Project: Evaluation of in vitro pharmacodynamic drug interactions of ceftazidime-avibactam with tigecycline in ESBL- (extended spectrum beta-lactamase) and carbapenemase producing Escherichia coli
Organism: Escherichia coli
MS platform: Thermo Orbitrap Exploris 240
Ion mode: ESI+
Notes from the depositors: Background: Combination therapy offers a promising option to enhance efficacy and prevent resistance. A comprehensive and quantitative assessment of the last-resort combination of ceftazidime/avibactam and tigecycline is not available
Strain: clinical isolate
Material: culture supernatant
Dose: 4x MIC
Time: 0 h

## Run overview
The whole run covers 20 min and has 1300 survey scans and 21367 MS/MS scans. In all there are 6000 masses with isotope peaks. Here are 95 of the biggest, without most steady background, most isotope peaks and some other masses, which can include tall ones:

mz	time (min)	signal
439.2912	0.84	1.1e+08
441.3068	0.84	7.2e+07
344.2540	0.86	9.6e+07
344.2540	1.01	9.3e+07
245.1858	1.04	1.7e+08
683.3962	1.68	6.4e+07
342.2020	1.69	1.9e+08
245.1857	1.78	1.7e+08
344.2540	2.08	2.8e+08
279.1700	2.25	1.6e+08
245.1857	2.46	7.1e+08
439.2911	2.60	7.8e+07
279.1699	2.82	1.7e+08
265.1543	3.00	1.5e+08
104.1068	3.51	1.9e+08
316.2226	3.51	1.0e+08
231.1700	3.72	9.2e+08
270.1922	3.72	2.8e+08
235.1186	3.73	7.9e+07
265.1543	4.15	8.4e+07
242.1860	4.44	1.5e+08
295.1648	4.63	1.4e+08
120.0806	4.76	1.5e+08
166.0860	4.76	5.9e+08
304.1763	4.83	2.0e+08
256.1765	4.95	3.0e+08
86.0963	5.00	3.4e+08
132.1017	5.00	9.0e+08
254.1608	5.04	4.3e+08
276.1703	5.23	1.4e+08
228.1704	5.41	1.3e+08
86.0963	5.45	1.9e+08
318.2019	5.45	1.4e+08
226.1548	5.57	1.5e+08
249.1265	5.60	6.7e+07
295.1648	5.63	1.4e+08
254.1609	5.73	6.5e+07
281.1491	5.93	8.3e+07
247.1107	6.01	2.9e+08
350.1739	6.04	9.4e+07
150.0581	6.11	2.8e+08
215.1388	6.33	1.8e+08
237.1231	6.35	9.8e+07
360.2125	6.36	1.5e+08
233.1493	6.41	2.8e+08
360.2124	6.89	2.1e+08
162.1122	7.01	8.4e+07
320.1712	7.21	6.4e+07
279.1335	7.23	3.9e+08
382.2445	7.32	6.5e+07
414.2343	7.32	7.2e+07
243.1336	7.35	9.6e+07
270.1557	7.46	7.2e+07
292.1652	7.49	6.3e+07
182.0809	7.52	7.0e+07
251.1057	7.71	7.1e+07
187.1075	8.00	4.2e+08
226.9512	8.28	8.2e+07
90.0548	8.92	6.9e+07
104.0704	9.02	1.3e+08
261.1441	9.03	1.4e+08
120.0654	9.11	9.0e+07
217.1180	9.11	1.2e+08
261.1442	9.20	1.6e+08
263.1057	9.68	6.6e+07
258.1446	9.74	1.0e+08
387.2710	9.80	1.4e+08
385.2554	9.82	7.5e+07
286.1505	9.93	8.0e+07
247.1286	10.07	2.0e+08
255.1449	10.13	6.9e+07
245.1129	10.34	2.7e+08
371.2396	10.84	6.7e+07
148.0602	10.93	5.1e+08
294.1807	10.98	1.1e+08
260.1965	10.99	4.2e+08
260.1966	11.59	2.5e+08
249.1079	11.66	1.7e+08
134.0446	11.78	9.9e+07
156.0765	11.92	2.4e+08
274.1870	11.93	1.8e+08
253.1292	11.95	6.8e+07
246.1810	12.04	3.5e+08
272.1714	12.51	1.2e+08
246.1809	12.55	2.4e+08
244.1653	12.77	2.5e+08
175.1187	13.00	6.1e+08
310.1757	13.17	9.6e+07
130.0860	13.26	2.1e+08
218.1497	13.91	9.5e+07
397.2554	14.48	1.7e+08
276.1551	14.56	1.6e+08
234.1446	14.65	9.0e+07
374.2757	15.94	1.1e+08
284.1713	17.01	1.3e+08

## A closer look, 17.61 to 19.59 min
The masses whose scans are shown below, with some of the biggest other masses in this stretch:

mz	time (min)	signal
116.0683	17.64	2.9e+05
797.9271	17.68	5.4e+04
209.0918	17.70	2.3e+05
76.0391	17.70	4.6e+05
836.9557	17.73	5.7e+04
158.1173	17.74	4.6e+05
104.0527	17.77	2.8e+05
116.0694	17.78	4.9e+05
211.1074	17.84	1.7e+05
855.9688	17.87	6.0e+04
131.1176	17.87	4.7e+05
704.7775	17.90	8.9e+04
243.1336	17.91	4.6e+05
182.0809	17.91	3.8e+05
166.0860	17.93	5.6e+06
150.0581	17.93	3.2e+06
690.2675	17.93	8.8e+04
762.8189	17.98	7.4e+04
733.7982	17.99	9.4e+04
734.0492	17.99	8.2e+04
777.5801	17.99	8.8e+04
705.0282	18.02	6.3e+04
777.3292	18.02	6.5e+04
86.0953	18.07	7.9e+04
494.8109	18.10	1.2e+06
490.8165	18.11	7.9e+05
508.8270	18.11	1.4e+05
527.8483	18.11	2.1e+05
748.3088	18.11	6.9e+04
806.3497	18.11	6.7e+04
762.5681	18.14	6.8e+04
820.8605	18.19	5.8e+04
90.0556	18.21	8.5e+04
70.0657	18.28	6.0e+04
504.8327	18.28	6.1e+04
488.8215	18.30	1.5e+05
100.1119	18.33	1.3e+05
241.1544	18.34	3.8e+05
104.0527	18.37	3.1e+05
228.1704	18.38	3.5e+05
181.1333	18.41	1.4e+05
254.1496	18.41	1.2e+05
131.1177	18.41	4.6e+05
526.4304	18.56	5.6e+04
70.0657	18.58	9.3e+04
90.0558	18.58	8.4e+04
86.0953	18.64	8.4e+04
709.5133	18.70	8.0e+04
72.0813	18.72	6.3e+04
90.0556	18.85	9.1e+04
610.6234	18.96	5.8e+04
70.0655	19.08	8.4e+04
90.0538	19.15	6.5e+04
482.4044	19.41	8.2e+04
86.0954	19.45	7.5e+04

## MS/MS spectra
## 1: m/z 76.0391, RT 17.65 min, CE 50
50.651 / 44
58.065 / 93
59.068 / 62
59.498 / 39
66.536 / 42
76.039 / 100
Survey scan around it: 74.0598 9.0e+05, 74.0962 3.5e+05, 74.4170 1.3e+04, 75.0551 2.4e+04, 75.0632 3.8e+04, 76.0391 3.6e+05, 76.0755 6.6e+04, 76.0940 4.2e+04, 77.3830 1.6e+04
Ion formula probably C2H6NO2+. Some main peaks are unassigned, so the spectrum may be mixed.

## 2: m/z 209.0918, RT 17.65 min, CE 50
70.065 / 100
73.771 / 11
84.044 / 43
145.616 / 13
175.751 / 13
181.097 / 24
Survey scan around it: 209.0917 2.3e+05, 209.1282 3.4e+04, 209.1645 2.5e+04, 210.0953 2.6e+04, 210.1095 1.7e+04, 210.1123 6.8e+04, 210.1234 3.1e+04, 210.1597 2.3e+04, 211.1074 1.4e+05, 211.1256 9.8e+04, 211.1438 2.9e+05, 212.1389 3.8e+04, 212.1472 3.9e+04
Losses from the precursor: CO to 181.097. Assigned product ions: 181.097 C9H13N2O2+, 84.044 C4H6NO+, 70.065 C4H8N+. The ion is C10H13N2O3+. (p = 1.00).
Candidates, with the chance of each: 0.21 1,7-diazatricyclo[7.3.0.03,7]dodecane-2,6,8-trione, O=C1C2CCC(=O)N2C(=O)C2CCCN12 as [M+H]+; 0.10 Cyclo(Pro-Glu), O=C(O)CCC1NC(=O)C2CCCN2C1=O as [M+H-H2O]+; 0.06 PyroGlu-Pro, O=C1CCC(C(=O)N2CCCC2C(=O)O)N1 as [M+H-H2O]+; 0.63 not listed

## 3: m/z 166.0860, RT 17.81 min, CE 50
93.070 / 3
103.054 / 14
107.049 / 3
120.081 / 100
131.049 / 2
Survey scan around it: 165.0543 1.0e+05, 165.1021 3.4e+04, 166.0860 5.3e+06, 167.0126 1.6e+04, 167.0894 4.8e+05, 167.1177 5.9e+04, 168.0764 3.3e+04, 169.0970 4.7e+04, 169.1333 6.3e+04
Peaks explained: 131.049 C9H7O+, 120.081 C8H10N+, 107.049 C7H7O+, 103.054 C8H7+, 93.070 C7H9+. Neutral formula C9H11NO2 ([M+H]+); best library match Phenylalanine, SMILES c1ccccc1CC(N)C(=O)O. Regioisomers cannot be ruled out by MS2.

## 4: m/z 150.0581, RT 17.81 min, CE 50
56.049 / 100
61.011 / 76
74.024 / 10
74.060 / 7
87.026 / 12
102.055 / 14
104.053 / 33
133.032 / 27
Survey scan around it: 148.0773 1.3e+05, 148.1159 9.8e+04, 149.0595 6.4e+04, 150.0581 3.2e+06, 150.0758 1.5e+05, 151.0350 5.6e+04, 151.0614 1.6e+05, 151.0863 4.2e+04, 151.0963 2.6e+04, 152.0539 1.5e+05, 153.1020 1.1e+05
Fragments: 104.053 C4H10NS+, 61.011 C2H5S+, 56.049 C3H6N+. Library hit: Methionine; C5H11NO2S; [M+H]+; C(CC(N)C(=O)O)SC.

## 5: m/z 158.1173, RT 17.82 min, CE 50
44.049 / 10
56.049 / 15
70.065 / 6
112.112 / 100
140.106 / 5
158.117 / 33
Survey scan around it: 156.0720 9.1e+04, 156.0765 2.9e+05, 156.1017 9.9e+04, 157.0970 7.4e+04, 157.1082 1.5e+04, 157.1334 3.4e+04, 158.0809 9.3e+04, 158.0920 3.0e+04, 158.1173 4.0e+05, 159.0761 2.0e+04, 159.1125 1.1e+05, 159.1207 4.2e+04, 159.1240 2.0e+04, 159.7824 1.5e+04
Assigned ions: 112.112 C7H14N+, 56.049 C3H6N+, 44.049 C2H6N+. Likely formula C8H15NO2 ([M+H]+, ion C8H16NO2+). (p = 0.88). Likely class: Carboxylic acids and derivatives.
Candidates for C8H15NO2 [M+H]+, with the chance of each: 0.26 1-(dimethylamino)-3-methylcyclobutane-1-carboxylic acid, CC1CC(C(=O)O)(N(C)C)C1; 0.74 not listed

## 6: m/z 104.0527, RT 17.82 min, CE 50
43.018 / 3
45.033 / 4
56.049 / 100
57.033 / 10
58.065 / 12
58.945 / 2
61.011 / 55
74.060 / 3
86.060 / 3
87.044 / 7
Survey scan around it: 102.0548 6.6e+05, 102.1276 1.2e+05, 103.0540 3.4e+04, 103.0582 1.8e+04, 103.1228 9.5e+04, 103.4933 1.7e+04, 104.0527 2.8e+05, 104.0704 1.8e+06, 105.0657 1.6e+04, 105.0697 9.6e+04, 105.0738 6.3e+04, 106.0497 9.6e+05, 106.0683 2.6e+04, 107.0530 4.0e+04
Fragments: 61.011 C2H5S+, 58.065 C3H8N+, 56.049 C3H6N+. The ion is C4H10NS+. May be an in-source fragment. (p = 1.00)

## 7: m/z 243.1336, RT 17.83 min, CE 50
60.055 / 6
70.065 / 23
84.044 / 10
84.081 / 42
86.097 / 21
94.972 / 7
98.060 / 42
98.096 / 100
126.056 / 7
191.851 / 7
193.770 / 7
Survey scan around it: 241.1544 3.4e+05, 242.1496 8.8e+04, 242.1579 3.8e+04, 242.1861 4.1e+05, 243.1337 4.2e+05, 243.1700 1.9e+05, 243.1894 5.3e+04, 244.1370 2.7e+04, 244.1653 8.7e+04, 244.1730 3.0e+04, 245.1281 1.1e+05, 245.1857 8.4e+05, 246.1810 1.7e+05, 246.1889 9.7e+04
Fragments: 98.096 C6H12N+, 98.060 C5H8NO+, 86.097 C5H12N+, 84.081 C5H10N+, 84.044 C4H6NO+, 70.065 C4H8N+. The ion is C11H19N2O4+. (p = 0.99)

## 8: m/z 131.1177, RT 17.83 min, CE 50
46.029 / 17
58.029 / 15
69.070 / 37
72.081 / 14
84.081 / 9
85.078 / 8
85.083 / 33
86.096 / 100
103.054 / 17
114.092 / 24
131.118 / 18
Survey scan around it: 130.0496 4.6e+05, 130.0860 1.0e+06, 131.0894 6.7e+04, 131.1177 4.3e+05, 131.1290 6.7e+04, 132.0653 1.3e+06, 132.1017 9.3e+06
Assigned ions: 114.092 C6H12NO+, 86.096 C5H12N+, 69.070 C5H9+. Likely formula C6H14N2O ([M+H]+, ion C6H15N2O+). (p = 0.97).
Candidates for C6H14N2O [M+H]+, with the chance of each: 0.45 N-(5-aminopentyl)formamide, NCCCCCNC=O; 0.55 not listed

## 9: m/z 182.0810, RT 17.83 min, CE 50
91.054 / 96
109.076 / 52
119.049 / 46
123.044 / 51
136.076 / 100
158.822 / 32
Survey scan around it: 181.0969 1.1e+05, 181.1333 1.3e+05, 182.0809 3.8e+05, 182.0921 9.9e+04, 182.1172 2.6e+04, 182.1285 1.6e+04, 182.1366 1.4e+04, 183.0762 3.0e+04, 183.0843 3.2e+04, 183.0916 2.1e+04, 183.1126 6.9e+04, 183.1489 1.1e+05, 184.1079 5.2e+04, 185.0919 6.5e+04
Fragment formulas: 136.076 C8H10NO+, 123.044 C7H7O2+, 119.049 C8H7O+, 91.054 C7H7+. [M+H]+ of C9H11NO3: Tyrosine, NC(Cc1ccc(O)cc1)C(=O)O. (p = 0.91).
Candidates for C9H11NO3 [M+H]+, with the chance of each: 0.91 Tyrosine, NC(Cc1ccc(O)cc1)C(=O)O; 0.09 not listed

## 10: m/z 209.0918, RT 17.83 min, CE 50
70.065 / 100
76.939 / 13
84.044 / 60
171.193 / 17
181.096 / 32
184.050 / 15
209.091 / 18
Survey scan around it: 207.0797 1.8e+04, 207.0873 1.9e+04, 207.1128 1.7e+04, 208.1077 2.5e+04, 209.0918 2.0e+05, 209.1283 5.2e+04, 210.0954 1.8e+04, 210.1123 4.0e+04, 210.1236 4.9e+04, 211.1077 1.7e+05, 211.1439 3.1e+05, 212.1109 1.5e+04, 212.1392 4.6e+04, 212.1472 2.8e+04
Fragments: 181.096 C9H13N2O2+, 84.044 C4H6NO+, 70.065 C4H8N+. The ion is C10H13N2O3+. (p = 1.00). Likely class: Carboxylic acids and derivatives.
Candidates, with the chance of each: 0.21 1,7-diazatricyclo[7.3.0.03,7]dodecane-2,6,8-trione, O=C1C2CCC(=O)N2C(=O)C2CCCN12 as [M+H]+; 0.10 Cyclo(Pro-Glu), O=C(O)CCC1NC(=O)C2CCCN2C1=O as [M+H-H2O]+; 0.06 PyroGlu-Pro, O=C1CCC(C(=O)N2CCCC2C(=O)O)N1 as [M+H-H2O]+; 0.63 not listed

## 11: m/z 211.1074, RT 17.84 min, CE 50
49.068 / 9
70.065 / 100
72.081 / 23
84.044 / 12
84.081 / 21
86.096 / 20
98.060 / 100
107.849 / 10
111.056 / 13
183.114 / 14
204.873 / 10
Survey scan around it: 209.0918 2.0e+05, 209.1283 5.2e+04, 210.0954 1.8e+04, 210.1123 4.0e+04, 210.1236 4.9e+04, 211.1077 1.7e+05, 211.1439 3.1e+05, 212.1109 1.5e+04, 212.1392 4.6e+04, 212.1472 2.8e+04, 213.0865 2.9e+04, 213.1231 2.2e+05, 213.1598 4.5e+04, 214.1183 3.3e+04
The ion is C10H15N2O3+. (p = 0.99).
Candidates for C10H14N2O3 [M+H]+, with the chance of each: 0.10 Cyclic-Pro-hyp, O=C1C2CC(O)CN2C(=O)C2CCCN12; 0.90 not listed

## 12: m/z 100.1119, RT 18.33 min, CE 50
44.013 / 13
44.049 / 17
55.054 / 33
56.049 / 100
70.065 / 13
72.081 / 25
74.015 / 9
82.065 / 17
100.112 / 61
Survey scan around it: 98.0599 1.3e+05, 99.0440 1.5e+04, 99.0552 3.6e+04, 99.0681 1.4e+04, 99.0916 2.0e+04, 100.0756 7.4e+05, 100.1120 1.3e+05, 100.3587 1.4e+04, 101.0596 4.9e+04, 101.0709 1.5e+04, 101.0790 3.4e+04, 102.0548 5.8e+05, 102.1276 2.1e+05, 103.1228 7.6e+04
Losses from the precursor: C2H7N to 55.054. Fragment formulas: 72.081 C4H10N+, 70.065 C4H8N+, 56.049 C3H6N+, 55.054 C4H7+, 44.049 C2H6N+. Likely formula C6H13N ([M+H]+, ion C6H14N+). (p = 0.88) The spectrum may be mixed.
Candidates for C6H13N [M+H]+, with the chance of each: 0.05 Cyclohexylamine, NC1CCCCC1; 0.05 4-Methylpiperidine, CC1CCNCC1; 0.04 Hexamethyleneimine, C1CCCNCC1; 0.86 not listed

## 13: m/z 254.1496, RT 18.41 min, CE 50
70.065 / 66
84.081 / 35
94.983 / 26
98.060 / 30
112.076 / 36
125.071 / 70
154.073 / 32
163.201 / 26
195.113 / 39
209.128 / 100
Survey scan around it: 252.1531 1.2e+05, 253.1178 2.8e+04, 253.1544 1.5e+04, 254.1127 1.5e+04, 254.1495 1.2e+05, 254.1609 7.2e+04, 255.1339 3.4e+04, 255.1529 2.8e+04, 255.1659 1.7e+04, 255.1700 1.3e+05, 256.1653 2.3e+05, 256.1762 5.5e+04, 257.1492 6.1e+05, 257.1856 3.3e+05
Peaks explained: 209.128 C11H17N2O2+, 125.071 C6H9N2O+, 70.065 C4H8N+. The ion is C12H20N3O3+. (p = 0.92)

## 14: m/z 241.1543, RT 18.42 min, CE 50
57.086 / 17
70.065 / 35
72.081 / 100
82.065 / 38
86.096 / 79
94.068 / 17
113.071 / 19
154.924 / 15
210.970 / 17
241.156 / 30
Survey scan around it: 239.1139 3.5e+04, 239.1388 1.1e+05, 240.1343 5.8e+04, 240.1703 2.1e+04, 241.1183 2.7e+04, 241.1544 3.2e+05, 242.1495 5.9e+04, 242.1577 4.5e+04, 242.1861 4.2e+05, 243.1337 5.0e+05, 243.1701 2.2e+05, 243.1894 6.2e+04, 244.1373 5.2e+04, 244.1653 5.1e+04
The ion is C12H21N2O3+. (p = 1.00)

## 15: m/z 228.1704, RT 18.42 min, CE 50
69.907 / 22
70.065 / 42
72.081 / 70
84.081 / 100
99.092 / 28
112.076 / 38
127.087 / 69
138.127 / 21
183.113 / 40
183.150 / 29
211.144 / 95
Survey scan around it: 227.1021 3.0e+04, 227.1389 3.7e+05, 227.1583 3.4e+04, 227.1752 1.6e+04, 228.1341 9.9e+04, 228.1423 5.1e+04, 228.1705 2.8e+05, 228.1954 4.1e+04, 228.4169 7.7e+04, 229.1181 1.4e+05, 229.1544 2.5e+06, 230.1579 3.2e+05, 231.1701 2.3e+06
Assigned product ions: 211.144 C11H19N2O2+, 183.113 C9H15N2O2+, 127.087 C6H11N2O+, 84.081 C5H10N+, 72.081 C4H10N+, 70.065 C4H8N+. The ion is C11H22N3O2+. (p = 0.97)

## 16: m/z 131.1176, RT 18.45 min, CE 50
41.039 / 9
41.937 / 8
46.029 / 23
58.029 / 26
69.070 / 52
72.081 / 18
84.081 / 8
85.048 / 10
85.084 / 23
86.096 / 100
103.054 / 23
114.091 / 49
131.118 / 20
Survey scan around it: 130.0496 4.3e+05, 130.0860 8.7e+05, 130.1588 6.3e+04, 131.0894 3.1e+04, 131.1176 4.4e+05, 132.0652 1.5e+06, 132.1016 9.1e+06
Assigned ions: 114.091 C6H12NO+, 86.096 C5H12N+, 72.081 C4H10N+, 69.070 C5H9+, 58.029 C2H4NO+, 46.029 CH4NO+. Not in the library, but it fragments like C3 1 N-Acyl Cadaverine (C=CC(=O)NCCCCCN) offset by -26.0157 = -C2H2. Likely C6H14N2O, observed as [M+H]+. The scaffold is a hypothesis.

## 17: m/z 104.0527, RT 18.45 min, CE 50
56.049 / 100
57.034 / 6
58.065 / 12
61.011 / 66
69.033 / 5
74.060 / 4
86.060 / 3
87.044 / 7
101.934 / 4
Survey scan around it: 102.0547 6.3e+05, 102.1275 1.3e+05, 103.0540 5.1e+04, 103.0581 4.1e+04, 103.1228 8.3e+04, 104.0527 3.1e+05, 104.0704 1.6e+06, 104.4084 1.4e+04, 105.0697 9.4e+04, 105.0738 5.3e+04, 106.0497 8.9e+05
Fragments: 61.011 C2H5S+, 58.065 C3H8N+, 56.049 C3H6N+. The ion is C4H10NS+. May be an in-source fragment. (p = 1.00)

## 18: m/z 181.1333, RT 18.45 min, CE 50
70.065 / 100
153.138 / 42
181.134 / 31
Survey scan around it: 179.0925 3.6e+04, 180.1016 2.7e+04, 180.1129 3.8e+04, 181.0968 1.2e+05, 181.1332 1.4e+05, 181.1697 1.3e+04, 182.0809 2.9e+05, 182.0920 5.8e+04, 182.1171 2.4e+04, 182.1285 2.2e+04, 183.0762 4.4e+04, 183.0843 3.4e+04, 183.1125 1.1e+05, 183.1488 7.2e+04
Assigned ions: 153.138 C9H17N2+, 70.065 C4H8N+. The ion is C10H17N2O+. (p = 0.99)

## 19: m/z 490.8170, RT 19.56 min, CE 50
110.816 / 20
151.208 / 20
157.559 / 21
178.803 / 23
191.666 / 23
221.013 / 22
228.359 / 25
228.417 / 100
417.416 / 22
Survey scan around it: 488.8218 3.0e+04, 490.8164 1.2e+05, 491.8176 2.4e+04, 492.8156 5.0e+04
Reads as inorganic or metal-containing ion. This scan alone may not settle the call. (p = 0.78)

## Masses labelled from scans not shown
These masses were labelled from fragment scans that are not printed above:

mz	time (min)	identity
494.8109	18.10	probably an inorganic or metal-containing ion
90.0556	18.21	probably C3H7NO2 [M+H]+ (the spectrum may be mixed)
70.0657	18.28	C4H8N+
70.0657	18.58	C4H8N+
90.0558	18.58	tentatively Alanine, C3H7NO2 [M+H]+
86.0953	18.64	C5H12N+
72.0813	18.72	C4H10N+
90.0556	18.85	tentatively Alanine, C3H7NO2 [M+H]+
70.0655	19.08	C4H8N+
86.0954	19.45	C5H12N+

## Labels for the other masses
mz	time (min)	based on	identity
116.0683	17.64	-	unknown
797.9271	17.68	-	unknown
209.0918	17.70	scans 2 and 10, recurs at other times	C10H13N2O3+ (perhaps background, or a peak's tail)
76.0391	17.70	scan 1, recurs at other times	tentatively C2H6NO2+ (the spectrum may be mixed) (perhaps background, or a peak's tail)
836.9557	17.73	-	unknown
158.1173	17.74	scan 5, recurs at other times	probably C8H15NO2 [M+H]+ (perhaps background, or a peak's tail)
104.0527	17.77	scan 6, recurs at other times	C4H10NS+ (perhaps background, or a peak's tail)
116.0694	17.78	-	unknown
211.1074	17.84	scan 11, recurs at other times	C10H15N2O3+ (perhaps background, or a peak's tail)
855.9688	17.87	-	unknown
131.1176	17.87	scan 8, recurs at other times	probably C6H14N2O [M+H]+ (perhaps background, or a peak's tail)
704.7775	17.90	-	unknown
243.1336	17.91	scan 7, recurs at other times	C11H19N2O4+ (perhaps background, or a peak's tail)
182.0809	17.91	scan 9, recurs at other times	Tyrosine, C9H11NO3 [M+H]+ (perhaps background, or a peak's tail)
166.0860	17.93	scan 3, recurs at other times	putatively Phenylalanine, C9H11NO2 [M+H]+ (perhaps background, or a peak's tail)
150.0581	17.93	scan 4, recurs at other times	putatively Methionine, C5H11NO2S [M+H]+ (perhaps background, or a peak's tail)
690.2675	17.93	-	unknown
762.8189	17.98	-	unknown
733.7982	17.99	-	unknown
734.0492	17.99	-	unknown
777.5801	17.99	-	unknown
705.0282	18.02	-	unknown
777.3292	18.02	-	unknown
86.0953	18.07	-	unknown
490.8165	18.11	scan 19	probably an inorganic or metal-containing ion
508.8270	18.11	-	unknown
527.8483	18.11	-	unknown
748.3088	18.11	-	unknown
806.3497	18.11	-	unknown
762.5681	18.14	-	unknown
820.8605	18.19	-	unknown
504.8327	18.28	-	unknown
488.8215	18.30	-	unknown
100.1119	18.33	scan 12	probably C6H13N [M+H]+ (the spectrum may be mixed)
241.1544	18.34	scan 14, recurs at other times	C12H21N2O3+ (perhaps background, or a peak's tail)
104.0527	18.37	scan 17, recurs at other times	C4H10NS+ (perhaps background, or a peak's tail)
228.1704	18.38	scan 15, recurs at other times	C11H22N3O2+ (perhaps background, or a peak's tail)
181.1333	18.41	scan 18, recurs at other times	C10H17N2O+ (perhaps background, or a peak's tail)
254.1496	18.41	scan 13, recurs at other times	C12H20N3O3+ (perhaps background, or a peak's tail)
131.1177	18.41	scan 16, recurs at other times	probably C6H14N2O [M+H]+ (perhaps background, or a peak's tail)
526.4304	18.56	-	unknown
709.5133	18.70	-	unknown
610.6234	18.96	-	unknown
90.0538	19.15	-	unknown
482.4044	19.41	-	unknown